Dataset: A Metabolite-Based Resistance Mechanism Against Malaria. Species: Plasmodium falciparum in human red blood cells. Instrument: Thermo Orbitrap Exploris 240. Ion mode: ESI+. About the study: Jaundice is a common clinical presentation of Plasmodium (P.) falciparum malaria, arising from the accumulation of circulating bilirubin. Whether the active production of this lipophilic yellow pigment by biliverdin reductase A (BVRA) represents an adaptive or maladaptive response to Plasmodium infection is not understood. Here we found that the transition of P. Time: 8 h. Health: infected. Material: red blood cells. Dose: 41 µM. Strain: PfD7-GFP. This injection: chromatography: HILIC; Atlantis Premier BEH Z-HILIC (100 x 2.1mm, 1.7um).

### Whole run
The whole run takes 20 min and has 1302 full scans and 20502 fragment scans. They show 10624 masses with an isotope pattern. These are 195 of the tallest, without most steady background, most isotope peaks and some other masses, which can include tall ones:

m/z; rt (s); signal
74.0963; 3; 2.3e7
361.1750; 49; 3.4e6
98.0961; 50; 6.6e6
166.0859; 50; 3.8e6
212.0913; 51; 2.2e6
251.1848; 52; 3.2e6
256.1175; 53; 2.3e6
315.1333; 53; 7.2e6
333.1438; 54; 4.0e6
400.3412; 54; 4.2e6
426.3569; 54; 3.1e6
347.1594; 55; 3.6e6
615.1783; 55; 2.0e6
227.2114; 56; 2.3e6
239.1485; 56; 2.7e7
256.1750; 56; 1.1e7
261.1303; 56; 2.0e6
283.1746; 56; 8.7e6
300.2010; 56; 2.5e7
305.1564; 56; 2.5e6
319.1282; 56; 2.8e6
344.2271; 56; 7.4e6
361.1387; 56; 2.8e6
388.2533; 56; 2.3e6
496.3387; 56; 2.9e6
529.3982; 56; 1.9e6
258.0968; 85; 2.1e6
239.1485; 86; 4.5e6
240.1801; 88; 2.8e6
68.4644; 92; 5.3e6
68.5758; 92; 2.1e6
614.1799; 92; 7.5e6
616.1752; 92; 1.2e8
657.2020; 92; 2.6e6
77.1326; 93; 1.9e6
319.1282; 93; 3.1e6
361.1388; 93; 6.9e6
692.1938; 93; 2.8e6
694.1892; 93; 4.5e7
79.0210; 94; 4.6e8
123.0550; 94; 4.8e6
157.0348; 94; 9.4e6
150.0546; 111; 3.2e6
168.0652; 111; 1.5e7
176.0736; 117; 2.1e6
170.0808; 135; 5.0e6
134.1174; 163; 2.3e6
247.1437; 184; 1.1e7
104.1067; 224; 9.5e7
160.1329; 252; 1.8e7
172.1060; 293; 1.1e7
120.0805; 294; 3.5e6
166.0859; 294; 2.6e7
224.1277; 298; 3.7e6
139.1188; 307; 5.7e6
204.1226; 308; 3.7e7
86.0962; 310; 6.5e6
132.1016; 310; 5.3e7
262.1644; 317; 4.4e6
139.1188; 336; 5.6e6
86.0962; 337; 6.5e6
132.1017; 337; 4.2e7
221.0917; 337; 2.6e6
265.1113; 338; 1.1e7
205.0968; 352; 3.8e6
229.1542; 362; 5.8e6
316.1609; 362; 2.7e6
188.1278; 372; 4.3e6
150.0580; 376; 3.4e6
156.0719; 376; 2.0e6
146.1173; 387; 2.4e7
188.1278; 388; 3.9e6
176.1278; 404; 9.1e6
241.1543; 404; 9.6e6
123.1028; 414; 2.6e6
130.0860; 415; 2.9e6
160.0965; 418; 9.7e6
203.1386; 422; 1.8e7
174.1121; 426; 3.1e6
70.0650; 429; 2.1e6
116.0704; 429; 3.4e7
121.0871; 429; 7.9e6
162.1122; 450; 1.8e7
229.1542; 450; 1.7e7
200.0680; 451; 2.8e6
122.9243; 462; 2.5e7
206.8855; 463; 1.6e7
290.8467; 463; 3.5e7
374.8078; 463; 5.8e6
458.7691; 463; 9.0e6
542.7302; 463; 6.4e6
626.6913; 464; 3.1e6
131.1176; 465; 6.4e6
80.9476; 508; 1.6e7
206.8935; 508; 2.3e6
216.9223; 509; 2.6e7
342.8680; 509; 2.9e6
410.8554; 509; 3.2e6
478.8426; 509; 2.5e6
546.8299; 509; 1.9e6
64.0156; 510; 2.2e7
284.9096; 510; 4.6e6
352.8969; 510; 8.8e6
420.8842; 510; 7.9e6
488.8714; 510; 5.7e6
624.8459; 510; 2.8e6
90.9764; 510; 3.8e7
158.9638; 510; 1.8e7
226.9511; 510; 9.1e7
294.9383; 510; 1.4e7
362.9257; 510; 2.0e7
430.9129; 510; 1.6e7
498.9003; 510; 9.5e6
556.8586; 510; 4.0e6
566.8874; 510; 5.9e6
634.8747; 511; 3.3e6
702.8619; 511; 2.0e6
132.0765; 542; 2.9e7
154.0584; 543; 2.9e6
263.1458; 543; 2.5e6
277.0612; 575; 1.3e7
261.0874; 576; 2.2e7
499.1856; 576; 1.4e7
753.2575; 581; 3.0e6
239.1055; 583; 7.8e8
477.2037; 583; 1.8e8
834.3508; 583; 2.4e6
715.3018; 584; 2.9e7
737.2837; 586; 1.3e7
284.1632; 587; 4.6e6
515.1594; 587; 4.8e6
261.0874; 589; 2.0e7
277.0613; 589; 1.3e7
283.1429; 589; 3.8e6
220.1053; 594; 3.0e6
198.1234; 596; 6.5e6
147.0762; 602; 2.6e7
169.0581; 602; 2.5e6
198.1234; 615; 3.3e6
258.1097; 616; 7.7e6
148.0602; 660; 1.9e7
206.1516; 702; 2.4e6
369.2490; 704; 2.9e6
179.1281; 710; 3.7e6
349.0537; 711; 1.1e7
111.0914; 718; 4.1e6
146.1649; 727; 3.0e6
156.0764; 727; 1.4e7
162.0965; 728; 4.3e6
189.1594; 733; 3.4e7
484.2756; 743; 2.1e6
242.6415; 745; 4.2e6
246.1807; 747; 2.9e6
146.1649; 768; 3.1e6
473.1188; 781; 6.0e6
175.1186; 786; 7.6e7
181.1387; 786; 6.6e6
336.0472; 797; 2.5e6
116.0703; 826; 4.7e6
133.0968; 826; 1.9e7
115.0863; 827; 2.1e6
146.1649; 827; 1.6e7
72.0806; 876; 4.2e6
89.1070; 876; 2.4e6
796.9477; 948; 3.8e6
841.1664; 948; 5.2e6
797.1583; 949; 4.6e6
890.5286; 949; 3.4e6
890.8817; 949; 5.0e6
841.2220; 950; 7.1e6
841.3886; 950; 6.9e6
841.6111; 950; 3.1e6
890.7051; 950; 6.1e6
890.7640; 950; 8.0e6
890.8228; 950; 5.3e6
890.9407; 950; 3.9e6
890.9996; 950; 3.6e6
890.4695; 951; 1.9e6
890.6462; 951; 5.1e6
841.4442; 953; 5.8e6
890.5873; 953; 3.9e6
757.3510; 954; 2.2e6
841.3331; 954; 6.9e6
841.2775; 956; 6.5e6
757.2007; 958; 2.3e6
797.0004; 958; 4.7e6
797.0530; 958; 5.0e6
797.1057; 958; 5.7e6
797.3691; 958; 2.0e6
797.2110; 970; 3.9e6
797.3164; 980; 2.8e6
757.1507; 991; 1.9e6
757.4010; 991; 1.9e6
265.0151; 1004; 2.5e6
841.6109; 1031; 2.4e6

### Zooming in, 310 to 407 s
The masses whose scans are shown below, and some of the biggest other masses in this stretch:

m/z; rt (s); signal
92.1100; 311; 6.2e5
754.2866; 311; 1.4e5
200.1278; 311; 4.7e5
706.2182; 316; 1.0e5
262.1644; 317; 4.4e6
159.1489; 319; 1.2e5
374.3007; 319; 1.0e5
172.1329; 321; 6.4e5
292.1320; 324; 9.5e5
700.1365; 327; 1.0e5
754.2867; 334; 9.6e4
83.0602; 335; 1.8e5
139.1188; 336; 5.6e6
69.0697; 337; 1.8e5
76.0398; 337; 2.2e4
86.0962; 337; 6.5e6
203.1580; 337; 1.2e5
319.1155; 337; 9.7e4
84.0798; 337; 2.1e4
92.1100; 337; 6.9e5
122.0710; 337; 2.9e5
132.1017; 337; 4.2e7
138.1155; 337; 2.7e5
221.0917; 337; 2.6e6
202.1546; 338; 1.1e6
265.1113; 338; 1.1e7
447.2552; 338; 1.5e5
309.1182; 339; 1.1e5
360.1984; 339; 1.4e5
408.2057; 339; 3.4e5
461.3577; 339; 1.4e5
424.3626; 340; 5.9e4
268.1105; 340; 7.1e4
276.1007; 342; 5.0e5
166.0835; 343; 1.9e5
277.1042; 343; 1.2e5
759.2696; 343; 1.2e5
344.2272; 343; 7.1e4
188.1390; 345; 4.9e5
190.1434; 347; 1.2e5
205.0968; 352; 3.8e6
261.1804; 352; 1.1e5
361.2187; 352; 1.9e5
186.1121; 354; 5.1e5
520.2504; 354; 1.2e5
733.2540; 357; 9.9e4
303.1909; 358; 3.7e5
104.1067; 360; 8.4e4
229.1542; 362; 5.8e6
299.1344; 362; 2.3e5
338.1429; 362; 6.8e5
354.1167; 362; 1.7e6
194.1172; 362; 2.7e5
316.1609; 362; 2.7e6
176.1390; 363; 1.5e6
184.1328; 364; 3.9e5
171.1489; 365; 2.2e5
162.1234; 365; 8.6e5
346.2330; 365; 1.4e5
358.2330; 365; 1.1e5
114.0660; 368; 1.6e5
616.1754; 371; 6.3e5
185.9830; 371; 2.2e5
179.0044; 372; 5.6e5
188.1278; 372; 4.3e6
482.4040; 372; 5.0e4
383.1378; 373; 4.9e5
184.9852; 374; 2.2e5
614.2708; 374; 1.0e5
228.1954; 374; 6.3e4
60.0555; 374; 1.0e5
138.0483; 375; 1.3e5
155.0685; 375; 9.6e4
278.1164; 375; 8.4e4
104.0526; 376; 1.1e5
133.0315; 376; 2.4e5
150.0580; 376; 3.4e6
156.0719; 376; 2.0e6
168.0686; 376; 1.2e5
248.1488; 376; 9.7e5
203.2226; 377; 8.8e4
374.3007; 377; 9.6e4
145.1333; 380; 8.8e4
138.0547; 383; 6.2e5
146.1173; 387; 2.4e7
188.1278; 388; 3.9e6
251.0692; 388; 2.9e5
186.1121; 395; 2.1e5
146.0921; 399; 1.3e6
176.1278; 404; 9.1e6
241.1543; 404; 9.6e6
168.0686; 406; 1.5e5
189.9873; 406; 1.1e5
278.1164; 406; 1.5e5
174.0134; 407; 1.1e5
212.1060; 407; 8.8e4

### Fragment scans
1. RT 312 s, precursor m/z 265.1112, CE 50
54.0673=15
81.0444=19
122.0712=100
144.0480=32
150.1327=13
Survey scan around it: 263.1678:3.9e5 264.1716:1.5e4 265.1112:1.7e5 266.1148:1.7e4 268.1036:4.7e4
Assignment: The ion is C12H17N4OS+. Likely class: Diazines.
Fragment ions:
  81.0444: C4H5N2+
  122.0712: C6H8N3+
  144.0480: C6H10NOS+

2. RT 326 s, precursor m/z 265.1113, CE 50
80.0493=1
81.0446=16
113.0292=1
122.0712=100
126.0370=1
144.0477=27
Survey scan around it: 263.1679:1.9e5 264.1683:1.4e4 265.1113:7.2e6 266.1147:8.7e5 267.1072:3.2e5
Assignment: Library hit: Thiamine; C12H17N4OS; [M]+; C(c1cnc(C)[nH]c1=N)[n+]1csc(CCO)c1C. Belongs to Organoheterocyclic compounds > Diazines.
Fragment ions:
  80.0493: C5H6N+
  81.0446: C4H5N2+
  122.0712: C6H8N3+ (piece *Cc1cnc(C)[nH]c1=N)
  126.0370: C6H8NS+
  144.0477: C6H10NOS+

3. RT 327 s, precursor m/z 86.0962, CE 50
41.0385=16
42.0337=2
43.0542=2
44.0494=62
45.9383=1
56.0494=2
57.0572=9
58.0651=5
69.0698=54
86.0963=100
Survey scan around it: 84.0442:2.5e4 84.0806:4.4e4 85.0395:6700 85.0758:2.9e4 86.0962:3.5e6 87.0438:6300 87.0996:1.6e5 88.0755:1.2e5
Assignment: The ion is C5H12N+.
Fragment ions:
  41.0385: C3H5+ (C2H7N lost)
  44.0494: C2H6N+ (C3H6 lost)
  58.0651: C3H8N+ (C2H4 lost)
  69.0698: C5H9+ (NH3 lost)
  86.0963: C5H12N+ (precursor)

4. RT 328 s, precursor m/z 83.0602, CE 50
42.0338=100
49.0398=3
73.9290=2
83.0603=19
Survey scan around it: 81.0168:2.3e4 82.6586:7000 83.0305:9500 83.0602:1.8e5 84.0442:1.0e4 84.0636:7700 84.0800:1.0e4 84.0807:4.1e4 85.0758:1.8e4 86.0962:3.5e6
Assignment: The ion is C4H7N2+.
Fragment ions:
  42.0338: C2H4N+ (C2H3N lost)
  83.0603: C4H7N2+ (precursor)

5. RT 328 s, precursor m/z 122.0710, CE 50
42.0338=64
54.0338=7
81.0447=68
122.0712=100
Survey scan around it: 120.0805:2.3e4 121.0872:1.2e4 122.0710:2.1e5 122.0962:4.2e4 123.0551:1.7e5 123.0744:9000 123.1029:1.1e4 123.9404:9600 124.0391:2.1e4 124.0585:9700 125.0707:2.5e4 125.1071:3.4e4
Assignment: Elutes with scan 2, whose fragments include this mass, so it may be a piece broken off in the ion source. Going by this scan only: The ion is C6H8N3+.
Fragment ions:
  42.0338: C2H4N+ (C4H4N2 lost)
  54.0338: C3H4N+ (C3H4N2 lost)
  81.0447: C4H5N2+ (C2H3N lost)
  122.0712: C6H8N3+ (precursor)

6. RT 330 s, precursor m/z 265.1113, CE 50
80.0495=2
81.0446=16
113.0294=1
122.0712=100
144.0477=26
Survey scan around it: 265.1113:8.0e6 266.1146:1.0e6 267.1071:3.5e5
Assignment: [M]+, C12H17N4OS, Cc1ncc(C[n+]2csc(CCO)c2C)c(=N)[nH]1, Thiamine [level 2]. Belongs to Organoheterocyclic compounds / Diazines.
Fragment ions:
  80.0495: C5H6N+
  81.0446: C4H5N2+
  122.0712: C6H8N3+ (piece *Cc1cnc(C)[nH]c1=N)
  144.0477: C6H10NOS+

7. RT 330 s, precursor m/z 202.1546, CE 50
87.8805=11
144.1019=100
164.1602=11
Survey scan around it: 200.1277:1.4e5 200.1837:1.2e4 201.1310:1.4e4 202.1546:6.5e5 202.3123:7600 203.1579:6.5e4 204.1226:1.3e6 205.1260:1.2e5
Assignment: The ion is C9H20N3O2+.
Fragment ions:
  144.1019: C7H14NO2+ (C2H6N2 lost)

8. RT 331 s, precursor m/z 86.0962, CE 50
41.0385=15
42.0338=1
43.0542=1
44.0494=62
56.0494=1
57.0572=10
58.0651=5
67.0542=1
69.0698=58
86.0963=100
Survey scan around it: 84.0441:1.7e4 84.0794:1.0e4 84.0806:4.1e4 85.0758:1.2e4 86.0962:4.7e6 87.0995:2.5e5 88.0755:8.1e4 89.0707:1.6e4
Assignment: The ion is C5H12N+.
Fragment ions:
  41.0385: C3H5+ (C2H7N lost)
  44.0494: C2H6N+ (C3H6 lost)
  58.0651: C3H8N+ (C2H4 lost)
  69.0698: C5H9+ (NH3 lost)
  86.0963: C5H12N+ (precursor)

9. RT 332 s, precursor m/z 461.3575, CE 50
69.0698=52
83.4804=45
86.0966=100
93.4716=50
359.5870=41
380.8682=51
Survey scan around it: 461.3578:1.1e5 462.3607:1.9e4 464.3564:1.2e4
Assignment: The ion is C24H49N2O6+. A better scan would help confirm this. Some main peaks are unassigned, so the spectrum may be mixed.

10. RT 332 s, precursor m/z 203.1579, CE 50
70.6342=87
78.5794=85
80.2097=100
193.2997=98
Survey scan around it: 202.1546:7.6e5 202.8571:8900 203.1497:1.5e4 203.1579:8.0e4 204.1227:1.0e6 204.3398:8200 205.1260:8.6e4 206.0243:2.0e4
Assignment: Ion formula probably C9H20N3O2+. The selected precursor is its M+1 isotope peak.

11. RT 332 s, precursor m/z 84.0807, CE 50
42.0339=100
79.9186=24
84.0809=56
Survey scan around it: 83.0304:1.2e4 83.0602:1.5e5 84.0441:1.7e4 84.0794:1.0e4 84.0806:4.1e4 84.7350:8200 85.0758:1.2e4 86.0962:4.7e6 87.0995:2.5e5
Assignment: The ion is C5H10N+. A better scan would help confirm this.
Fragment ions:
  42.0339: C2H4N+ (C3H6 lost)
  84.0809: C5H10N+ (precursor)

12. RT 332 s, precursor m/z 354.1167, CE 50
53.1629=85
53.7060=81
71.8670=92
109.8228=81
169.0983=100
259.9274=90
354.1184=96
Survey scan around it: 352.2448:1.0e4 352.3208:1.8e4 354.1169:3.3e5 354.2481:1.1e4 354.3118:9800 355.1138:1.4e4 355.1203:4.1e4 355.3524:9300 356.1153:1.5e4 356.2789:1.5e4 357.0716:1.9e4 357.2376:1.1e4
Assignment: The ion is C12H21KN5O5+. This ion alone may not settle the call. Some main peaks are unassigned, so the spectrum may be mixed.

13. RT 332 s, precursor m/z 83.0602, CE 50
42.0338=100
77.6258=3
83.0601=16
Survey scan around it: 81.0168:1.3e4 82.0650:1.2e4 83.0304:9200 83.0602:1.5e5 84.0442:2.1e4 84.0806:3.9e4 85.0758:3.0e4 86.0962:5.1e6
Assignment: The ion is C4H7N2+. A better scan would help confirm this.
Fragment ions:
  42.0338: C2H4N+ (C2H3N lost)
  83.0601: C4H7N2+ (precursor)

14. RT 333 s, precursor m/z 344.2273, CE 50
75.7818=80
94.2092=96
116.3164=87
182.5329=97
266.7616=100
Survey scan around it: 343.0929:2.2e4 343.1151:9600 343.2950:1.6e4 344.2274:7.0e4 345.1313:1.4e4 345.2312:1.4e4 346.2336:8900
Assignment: Ion formula probably C14H34NO8+. A better scan would help confirm this. Some main peaks are unassigned, so the spectrum may be mixed.

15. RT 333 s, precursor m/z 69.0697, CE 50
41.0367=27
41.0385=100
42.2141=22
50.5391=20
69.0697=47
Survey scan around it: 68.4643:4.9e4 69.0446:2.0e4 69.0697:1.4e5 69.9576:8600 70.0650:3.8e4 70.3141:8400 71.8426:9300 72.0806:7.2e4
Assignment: Appears at about the same time as scan 3, whose fragments include this mass, so it may be a piece formed before the scan. From this scan alone: The ion is C5H9+. A better scan would help confirm this.
Fragment ions:
  41.0385: C3H5+ (C2H4 lost)
  69.0697: C5H9+ (precursor)

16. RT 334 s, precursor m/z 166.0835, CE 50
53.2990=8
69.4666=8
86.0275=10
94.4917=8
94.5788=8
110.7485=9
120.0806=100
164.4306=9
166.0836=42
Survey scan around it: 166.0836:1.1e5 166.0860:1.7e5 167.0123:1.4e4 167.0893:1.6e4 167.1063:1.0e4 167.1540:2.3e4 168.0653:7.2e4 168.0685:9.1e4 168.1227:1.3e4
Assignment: The ion is C7H13NNaO2+. This ion alone may not settle the call.

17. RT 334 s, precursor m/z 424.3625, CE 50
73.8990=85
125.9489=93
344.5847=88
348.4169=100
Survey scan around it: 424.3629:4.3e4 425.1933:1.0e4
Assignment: Ion formula probably C22H50NO6+. A better scan would help confirm this. Some main peaks are unassigned, so the spectrum may be mixed.

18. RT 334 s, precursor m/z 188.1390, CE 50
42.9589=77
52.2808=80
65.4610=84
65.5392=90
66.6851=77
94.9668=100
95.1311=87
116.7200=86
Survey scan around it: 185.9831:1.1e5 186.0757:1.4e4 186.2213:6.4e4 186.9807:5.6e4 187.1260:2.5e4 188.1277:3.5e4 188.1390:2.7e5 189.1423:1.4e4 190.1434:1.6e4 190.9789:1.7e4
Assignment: Ion formula probably C8H18N3O2+. Some main peaks are unassigned, so the spectrum may be mixed.

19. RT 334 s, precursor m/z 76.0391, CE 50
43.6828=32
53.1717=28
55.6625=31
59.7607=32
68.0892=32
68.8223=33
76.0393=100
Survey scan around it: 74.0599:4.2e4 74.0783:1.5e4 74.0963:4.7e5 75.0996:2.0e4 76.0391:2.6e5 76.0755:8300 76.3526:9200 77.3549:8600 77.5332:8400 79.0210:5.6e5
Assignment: The ion is C2H6NO2+. A better scan would help confirm this. Some main peaks are unassigned, so the spectrum may be mixed.

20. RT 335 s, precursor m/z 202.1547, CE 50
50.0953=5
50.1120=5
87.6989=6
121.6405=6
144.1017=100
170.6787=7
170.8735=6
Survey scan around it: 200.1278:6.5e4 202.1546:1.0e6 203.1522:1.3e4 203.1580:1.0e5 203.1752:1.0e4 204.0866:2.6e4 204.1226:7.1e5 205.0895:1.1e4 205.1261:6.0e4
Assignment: The ion is C9H20N3O2+. A better scan would help confirm this.
Fragment ions:
  144.1017: C7H14NO2+ (C2H6N2 lost)

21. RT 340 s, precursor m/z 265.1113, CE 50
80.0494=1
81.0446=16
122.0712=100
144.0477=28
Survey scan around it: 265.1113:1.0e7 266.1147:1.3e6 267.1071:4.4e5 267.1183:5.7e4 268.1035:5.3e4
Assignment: The ion is C12H17N4OS+. Likely class: Diazines.
Fragment ions:
  81.0446: C4H5N2+
  122.0712: C6H8N3+
  144.0477: C6H10NOS+

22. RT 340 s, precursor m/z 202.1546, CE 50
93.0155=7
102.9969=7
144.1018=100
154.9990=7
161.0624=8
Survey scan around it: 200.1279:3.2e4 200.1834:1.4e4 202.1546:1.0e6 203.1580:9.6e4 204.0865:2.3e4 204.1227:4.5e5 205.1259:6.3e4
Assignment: The ion is C9H20N3O2+.
Fragment ions:
  144.1018: C7H14NO2+ (C2H6N2 lost)

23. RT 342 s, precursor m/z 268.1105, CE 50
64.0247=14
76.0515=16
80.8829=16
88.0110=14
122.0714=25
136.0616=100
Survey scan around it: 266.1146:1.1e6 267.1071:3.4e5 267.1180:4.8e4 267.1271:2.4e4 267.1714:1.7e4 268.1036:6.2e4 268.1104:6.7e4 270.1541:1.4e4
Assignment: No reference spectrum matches. No formula scored well. Small ions: 122.0714 C6H8N3+.

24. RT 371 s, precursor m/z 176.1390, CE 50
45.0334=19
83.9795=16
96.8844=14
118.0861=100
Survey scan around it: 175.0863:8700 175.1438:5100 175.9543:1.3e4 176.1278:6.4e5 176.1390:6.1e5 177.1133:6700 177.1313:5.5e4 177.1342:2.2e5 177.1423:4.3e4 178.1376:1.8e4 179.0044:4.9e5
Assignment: C7H18N3O2+; most likely C7H17N3O2 as [M+H]+. No structure assigned. The spectrum may be mixed.
Fragment ions:
  45.0334: C2H5O+
  118.0861: C5H12NO2+ (C2H6N2 lost)

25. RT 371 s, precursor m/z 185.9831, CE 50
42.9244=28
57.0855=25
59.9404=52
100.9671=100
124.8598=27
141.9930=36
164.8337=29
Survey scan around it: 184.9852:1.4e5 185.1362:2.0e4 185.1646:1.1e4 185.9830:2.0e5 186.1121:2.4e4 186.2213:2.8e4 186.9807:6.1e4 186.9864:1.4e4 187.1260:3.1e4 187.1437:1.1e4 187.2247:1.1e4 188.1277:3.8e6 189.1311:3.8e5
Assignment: Reads as inorganic or metal-containing ion. A better scan would help confirm this.

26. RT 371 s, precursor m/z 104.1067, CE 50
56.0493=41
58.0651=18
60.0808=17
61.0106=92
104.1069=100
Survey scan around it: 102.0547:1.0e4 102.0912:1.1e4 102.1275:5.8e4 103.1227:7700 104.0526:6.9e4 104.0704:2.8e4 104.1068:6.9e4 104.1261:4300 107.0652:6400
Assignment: The ion is C5H14NO+. The spectrum may be mixed.

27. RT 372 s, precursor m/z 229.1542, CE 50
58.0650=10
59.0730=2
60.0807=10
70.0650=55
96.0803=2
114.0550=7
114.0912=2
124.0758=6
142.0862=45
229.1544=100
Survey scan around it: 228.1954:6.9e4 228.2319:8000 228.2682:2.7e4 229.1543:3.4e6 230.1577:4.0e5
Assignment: Likely Tmap, CC(C(=O)N1CCCC1C(=O)[O-])[N+](C)(C)C (C11H21N2O3, [M]+). Likely class: Carboxylic acids and derivatives.
Fragment ions:
  58.0650: C3H8N+
  60.0807: C3H10N+ protonated trimethylamine
  70.0650: C4H8N+ pyrrolinium (proline/pyrrolidine immonium)
  114.0550: C5H8NO2+
  114.0912: C6H12NO+
  124.0758: C7H10NO+
  142.0862: C7H12NO2+ (C4H9NO lost)
  229.1544: C11H21N2O3+ (precursor)
Possible structures for C11H20N2O3 [M]+ (probability):
  Tmap, CC(C(=O)N1CCCC1C(=O)[O-])[N+](C)(C)C 0.70
  something else 0.30

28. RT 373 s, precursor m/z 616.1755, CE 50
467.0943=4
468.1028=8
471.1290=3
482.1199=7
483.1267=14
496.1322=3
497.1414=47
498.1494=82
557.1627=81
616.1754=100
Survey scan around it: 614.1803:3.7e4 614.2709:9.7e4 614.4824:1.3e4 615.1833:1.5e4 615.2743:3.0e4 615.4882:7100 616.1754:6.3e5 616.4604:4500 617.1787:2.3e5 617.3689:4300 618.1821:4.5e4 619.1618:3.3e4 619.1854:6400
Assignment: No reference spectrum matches. Ranked ion formulas (unconfirmed): C28H30N3O13+, score 0.23.

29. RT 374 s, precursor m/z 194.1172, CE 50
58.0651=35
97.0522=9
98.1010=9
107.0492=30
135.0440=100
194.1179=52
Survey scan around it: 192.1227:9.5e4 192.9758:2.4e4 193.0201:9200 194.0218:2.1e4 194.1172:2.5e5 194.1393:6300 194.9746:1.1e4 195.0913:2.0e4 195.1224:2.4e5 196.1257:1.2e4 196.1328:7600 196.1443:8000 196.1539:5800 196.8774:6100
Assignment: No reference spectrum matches. No formula scored well. Precursor loses C3H9N to 135.0440. Small ions: 107.0492 C7H7O+, 58.0651 C3H8N+.

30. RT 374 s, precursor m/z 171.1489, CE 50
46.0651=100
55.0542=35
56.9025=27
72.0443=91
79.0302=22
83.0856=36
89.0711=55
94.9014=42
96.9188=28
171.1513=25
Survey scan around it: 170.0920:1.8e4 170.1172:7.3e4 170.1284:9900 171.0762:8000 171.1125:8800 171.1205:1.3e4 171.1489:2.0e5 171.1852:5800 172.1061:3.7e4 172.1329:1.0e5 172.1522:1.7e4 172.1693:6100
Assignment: Likely 3-Cyclohexyl-1,1-dimethylurea, CN(C)C(=O)NC1CCCCC1 (C9H18N2O, [M+H]+). Likely class: Organic carbonic acids and derivatives.
Fragment ions:
  46.0651: C2H8N+
  55.0542: C4H7+
  72.0443: C3H6NO+ (C6H13N lost)
  83.0856: C6H11+ (piece *C1CCCCC1)
  89.0711: C3H9N2O+ (C6H10 lost)
Possible structures for C9H18N2O [M+H]+ (probability):
  3-Cyclohexyl-1,1-dimethylurea, CN(C)C(=O)NC1CCCCC1 0.89
  something else 0.11

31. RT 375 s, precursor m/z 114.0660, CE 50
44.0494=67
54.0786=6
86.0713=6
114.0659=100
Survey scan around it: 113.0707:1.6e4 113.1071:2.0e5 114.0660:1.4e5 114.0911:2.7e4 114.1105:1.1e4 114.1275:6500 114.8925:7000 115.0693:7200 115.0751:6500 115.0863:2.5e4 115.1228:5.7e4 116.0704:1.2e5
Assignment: C4H8N3O+; most likely C4H7N3O as [M+H]+. No structure assigned.
Fragment ions:
  44.0494: C2H6N+ (C2H2N2O lost)
  86.0713: C3H8N3+ (CO lost)
  114.0659: C4H8N3O+ (precursor)
Possible structures for C4H7N3O [M+H]+ (probability):
  Creatinine, CN1CC(=O)NC1=N 0.37
  something else 0.63

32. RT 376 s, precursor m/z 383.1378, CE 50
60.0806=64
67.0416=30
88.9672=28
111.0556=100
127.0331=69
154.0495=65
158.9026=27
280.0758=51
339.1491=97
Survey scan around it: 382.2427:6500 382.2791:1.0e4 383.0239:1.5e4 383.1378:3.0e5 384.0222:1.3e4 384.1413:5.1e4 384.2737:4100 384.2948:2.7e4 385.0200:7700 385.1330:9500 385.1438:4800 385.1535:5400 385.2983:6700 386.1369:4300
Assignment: C16H23N4O5S+; most likely C16H22N4O5S as [M+H]+. No structure assigned. Likely class: Lactams.
Fragment ions:
  60.0806: C3H10N+
  111.0556: C5H7N2O+
  127.0331: C5H7N2S+
  154.0495: C7H8NO3+
  280.0758: C14H16O4S+•
  339.1491: C15H23N4O3S+ (CO2 lost)

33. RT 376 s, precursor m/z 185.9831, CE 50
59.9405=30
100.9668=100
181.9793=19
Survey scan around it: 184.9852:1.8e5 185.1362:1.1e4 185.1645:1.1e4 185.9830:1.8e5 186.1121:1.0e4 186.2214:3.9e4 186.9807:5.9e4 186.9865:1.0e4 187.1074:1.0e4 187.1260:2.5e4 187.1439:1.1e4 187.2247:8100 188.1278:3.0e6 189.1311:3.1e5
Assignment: Reads as inorganic or metal-containing ion. A better scan would help confirm this.

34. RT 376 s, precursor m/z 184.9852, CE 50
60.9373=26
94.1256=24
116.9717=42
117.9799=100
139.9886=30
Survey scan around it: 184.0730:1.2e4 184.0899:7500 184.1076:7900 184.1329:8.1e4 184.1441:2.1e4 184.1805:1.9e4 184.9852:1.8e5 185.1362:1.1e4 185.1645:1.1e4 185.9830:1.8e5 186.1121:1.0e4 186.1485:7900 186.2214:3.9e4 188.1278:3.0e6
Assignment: Reads as inorganic or metal-containing ion.

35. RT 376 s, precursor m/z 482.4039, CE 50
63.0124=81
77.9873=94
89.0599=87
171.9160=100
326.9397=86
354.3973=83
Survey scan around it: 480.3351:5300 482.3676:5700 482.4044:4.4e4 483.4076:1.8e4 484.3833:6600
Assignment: Ion formula probably C25H56NO7+. A better scan would help confirm this. Some main peaks are unassigned, so the spectrum may be mixed.

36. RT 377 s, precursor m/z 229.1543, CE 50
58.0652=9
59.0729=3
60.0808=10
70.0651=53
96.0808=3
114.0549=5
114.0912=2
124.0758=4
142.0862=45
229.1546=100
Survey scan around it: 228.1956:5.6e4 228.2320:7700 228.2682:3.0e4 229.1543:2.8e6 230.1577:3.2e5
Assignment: [M]+ of C11H21N2O3; best candidate, uncertain: Tmap, CC(C(=O)N1CCCC1C(=O)[O-])[N+](C)(C)C. Likely class: Carboxylic acids and derivatives.
Fragment ions:
  58.0652: C3H8N+
  60.0808: C3H10N+
  70.0651: C4H8N+
  96.0808: C6H10N+
  114.0549: C5H8NO2+
  114.0912: C6H12NO+
  124.0758: C7H10NO+
  142.0862: C7H12NO2+ (C4H9NO lost)
  229.1546: C11H21N2O3+ (precursor)
Possible structures for C11H20N2O3 [M]+ (probability):
  Tmap, CC(C(=O)N1CCCC1C(=O)[O-])[N+](C)(C)C 0.70
  something else 0.30

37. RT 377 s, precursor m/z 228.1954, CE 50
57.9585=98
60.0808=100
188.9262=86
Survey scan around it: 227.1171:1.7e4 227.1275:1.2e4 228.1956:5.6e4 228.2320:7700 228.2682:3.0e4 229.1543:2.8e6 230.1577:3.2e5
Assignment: The ion is C13H26NO2+.

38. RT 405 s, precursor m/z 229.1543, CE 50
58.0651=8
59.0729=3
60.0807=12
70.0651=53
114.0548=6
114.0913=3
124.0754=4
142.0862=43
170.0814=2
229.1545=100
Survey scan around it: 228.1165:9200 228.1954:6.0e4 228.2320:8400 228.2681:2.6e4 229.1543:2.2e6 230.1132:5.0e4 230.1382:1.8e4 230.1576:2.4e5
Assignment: [M]+ of C11H21N2O3; best candidate, uncertain: Tmap, CC(C(=O)N1CCCC1C(=O)[O-])[N+](C)(C)C. Likely class: Carboxylic acids and derivatives.
Fragment ions:
  58.0651: C3H8N+
  60.0807: C3H10N+
  70.0651: C4H8N+
  114.0548: C5H8NO2+
  114.0913: C6H12NO+
  124.0754: C7H10NO+
  142.0862: C7H12NO2+ (C4H9NO lost)
  229.1545: C11H21N2O3+ (precursor)
Possible structures for C11H20N2O3 [M]+ (probability):
  Tmap, CC(C(=O)N1CCCC1C(=O)[O-])[N+](C)(C)C 0.70
  something else 0.30

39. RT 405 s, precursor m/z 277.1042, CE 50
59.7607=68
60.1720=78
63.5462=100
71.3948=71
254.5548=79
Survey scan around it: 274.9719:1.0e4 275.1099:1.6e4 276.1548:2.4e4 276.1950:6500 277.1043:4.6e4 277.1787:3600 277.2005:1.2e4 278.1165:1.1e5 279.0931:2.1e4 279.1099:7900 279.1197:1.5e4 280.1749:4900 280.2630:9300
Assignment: The ion is C10H22KO6+. This ion alone may not settle the call. Some main peaks are unassigned, so the spectrum may be mixed.

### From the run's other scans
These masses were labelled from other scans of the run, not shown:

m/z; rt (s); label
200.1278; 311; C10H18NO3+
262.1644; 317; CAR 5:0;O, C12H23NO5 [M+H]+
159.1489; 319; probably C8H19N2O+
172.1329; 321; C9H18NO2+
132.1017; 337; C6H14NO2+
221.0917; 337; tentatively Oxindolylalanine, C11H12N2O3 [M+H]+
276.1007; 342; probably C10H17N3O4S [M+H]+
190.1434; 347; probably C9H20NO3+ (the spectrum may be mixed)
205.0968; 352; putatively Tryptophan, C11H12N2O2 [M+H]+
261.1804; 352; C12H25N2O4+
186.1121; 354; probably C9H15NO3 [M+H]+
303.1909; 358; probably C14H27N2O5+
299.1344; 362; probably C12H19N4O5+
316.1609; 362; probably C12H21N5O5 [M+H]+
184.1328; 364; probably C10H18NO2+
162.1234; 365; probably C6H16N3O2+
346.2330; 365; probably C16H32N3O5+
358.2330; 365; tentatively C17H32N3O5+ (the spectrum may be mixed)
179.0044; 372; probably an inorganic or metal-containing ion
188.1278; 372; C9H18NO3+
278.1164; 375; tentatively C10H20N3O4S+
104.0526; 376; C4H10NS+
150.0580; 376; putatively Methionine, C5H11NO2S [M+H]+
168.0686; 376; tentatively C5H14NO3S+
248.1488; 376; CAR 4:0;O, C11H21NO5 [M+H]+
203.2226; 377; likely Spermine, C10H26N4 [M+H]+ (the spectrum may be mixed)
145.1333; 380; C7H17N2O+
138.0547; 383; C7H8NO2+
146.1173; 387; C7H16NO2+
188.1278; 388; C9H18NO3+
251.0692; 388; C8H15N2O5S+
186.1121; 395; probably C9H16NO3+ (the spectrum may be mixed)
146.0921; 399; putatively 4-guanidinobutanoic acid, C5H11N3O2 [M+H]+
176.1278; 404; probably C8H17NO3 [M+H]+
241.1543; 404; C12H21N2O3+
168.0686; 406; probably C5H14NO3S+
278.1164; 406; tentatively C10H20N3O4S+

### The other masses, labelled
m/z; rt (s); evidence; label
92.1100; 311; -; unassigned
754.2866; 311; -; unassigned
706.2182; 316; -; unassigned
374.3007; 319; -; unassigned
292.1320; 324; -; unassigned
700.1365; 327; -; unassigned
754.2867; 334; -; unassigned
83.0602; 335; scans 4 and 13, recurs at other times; C4H7N2+ (perhaps background, or a peak's tail)
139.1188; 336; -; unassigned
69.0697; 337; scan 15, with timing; C5H9+, probably an in-source fragment of the molecule that gives 86.0962 (C5H12N+)
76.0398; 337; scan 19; probably C2H6NO2+ (the spectrum may be mixed)
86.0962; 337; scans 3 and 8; C5H12N+
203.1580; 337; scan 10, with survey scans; probably an isotope peak of 202.1546
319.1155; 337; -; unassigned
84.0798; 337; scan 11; probably C5H10N+
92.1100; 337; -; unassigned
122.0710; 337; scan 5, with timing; C6H8N3+, probably an in-source fragment of the molecule that gives 265.1113 (putatively Thiamine)
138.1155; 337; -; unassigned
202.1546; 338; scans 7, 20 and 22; C9H20N3O2+
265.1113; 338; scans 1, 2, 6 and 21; putatively Thiamine, C12H17N4OS [M]+
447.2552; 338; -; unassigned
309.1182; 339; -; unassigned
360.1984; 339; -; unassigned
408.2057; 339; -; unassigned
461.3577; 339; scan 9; probably C24H49N2O6+ (the spectrum may be mixed)
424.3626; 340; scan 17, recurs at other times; tentatively C22H50NO6+ (the spectrum may be mixed) (perhaps background, or a peak's tail)
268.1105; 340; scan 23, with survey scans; probably an isotope peak of 265.1113
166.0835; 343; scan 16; probably C7H13NNaO2+
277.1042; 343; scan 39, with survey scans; probably an isotope peak of 276.1007, and not the ion that its scan alone suggests
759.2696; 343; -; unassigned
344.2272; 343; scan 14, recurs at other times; tentatively C14H34NO8+ (the spectrum may be mixed) (perhaps background, or a peak's tail)
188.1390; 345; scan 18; tentatively C8H18N3O2+ (the spectrum may be mixed)
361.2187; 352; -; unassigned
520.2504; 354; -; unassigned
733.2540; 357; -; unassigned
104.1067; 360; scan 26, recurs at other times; probably C5H14NO+ (the spectrum may be mixed) (perhaps background, or a peak's tail)
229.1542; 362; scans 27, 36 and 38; likely Tmap, C11H21N2O3 [M]+
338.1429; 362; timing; probably [M+Na]+ of the molecule that gives 316.1609 (C12H21N5O5)
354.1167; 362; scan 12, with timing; probably [M+K]+ of the molecule that gives 316.1609 (C12H21N5O5)
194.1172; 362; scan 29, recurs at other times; unassigned (perhaps background, or a peak's tail)
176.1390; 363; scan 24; probably C7H17N3O2 [M+H]+ (the spectrum may be mixed)
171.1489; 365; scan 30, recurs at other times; likely 3-Cyclohexyl-1,1-dimethylurea, C9H18N2O [M+H]+ (perhaps background, or a peak's tail)
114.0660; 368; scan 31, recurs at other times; probably C4H7N3O [M+H]+ (perhaps background, or a peak's tail)
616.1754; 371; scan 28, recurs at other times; unassigned (perhaps background, or a peak's tail)
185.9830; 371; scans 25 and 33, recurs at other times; probably an inorganic or metal-containing ion (perhaps background, or a peak's tail)
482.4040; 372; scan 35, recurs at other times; tentatively C25H56NO7+ (the spectrum may be mixed) (perhaps background, or a peak's tail)
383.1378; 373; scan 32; probably C16H22N4O5S [M+H]+
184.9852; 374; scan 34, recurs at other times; probably an inorganic or metal-containing ion (perhaps background, or a peak's tail)
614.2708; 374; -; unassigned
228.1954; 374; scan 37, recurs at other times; probably C13H26NO2+ (perhaps background, or a peak's tail)
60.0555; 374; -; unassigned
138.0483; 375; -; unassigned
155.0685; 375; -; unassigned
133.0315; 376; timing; probably [M+H-NH3]+ of the molecule that gives 150.0580 (putatively Methionine)
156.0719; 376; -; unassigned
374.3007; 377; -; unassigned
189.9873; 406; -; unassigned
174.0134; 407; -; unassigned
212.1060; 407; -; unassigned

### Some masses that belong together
- At 338 s, 2 masses probably come from one molecule, putatively Thiamine (C12H17N4OS): 265.1113 [M]+ and 122.0710 fragment.
- At 362 s, 3 masses probably come from one molecule, C12H21N5O5: 316.1609 [M+H]+, 338.1429 [M+Na]+ and 354.1167 [M+K]+.
- At 376 s, 2 masses probably come from one molecule, putatively Methionine (C5H11NO2S): 150.0580 [M+H]+ and 133.0315 [M+H-NH3]+.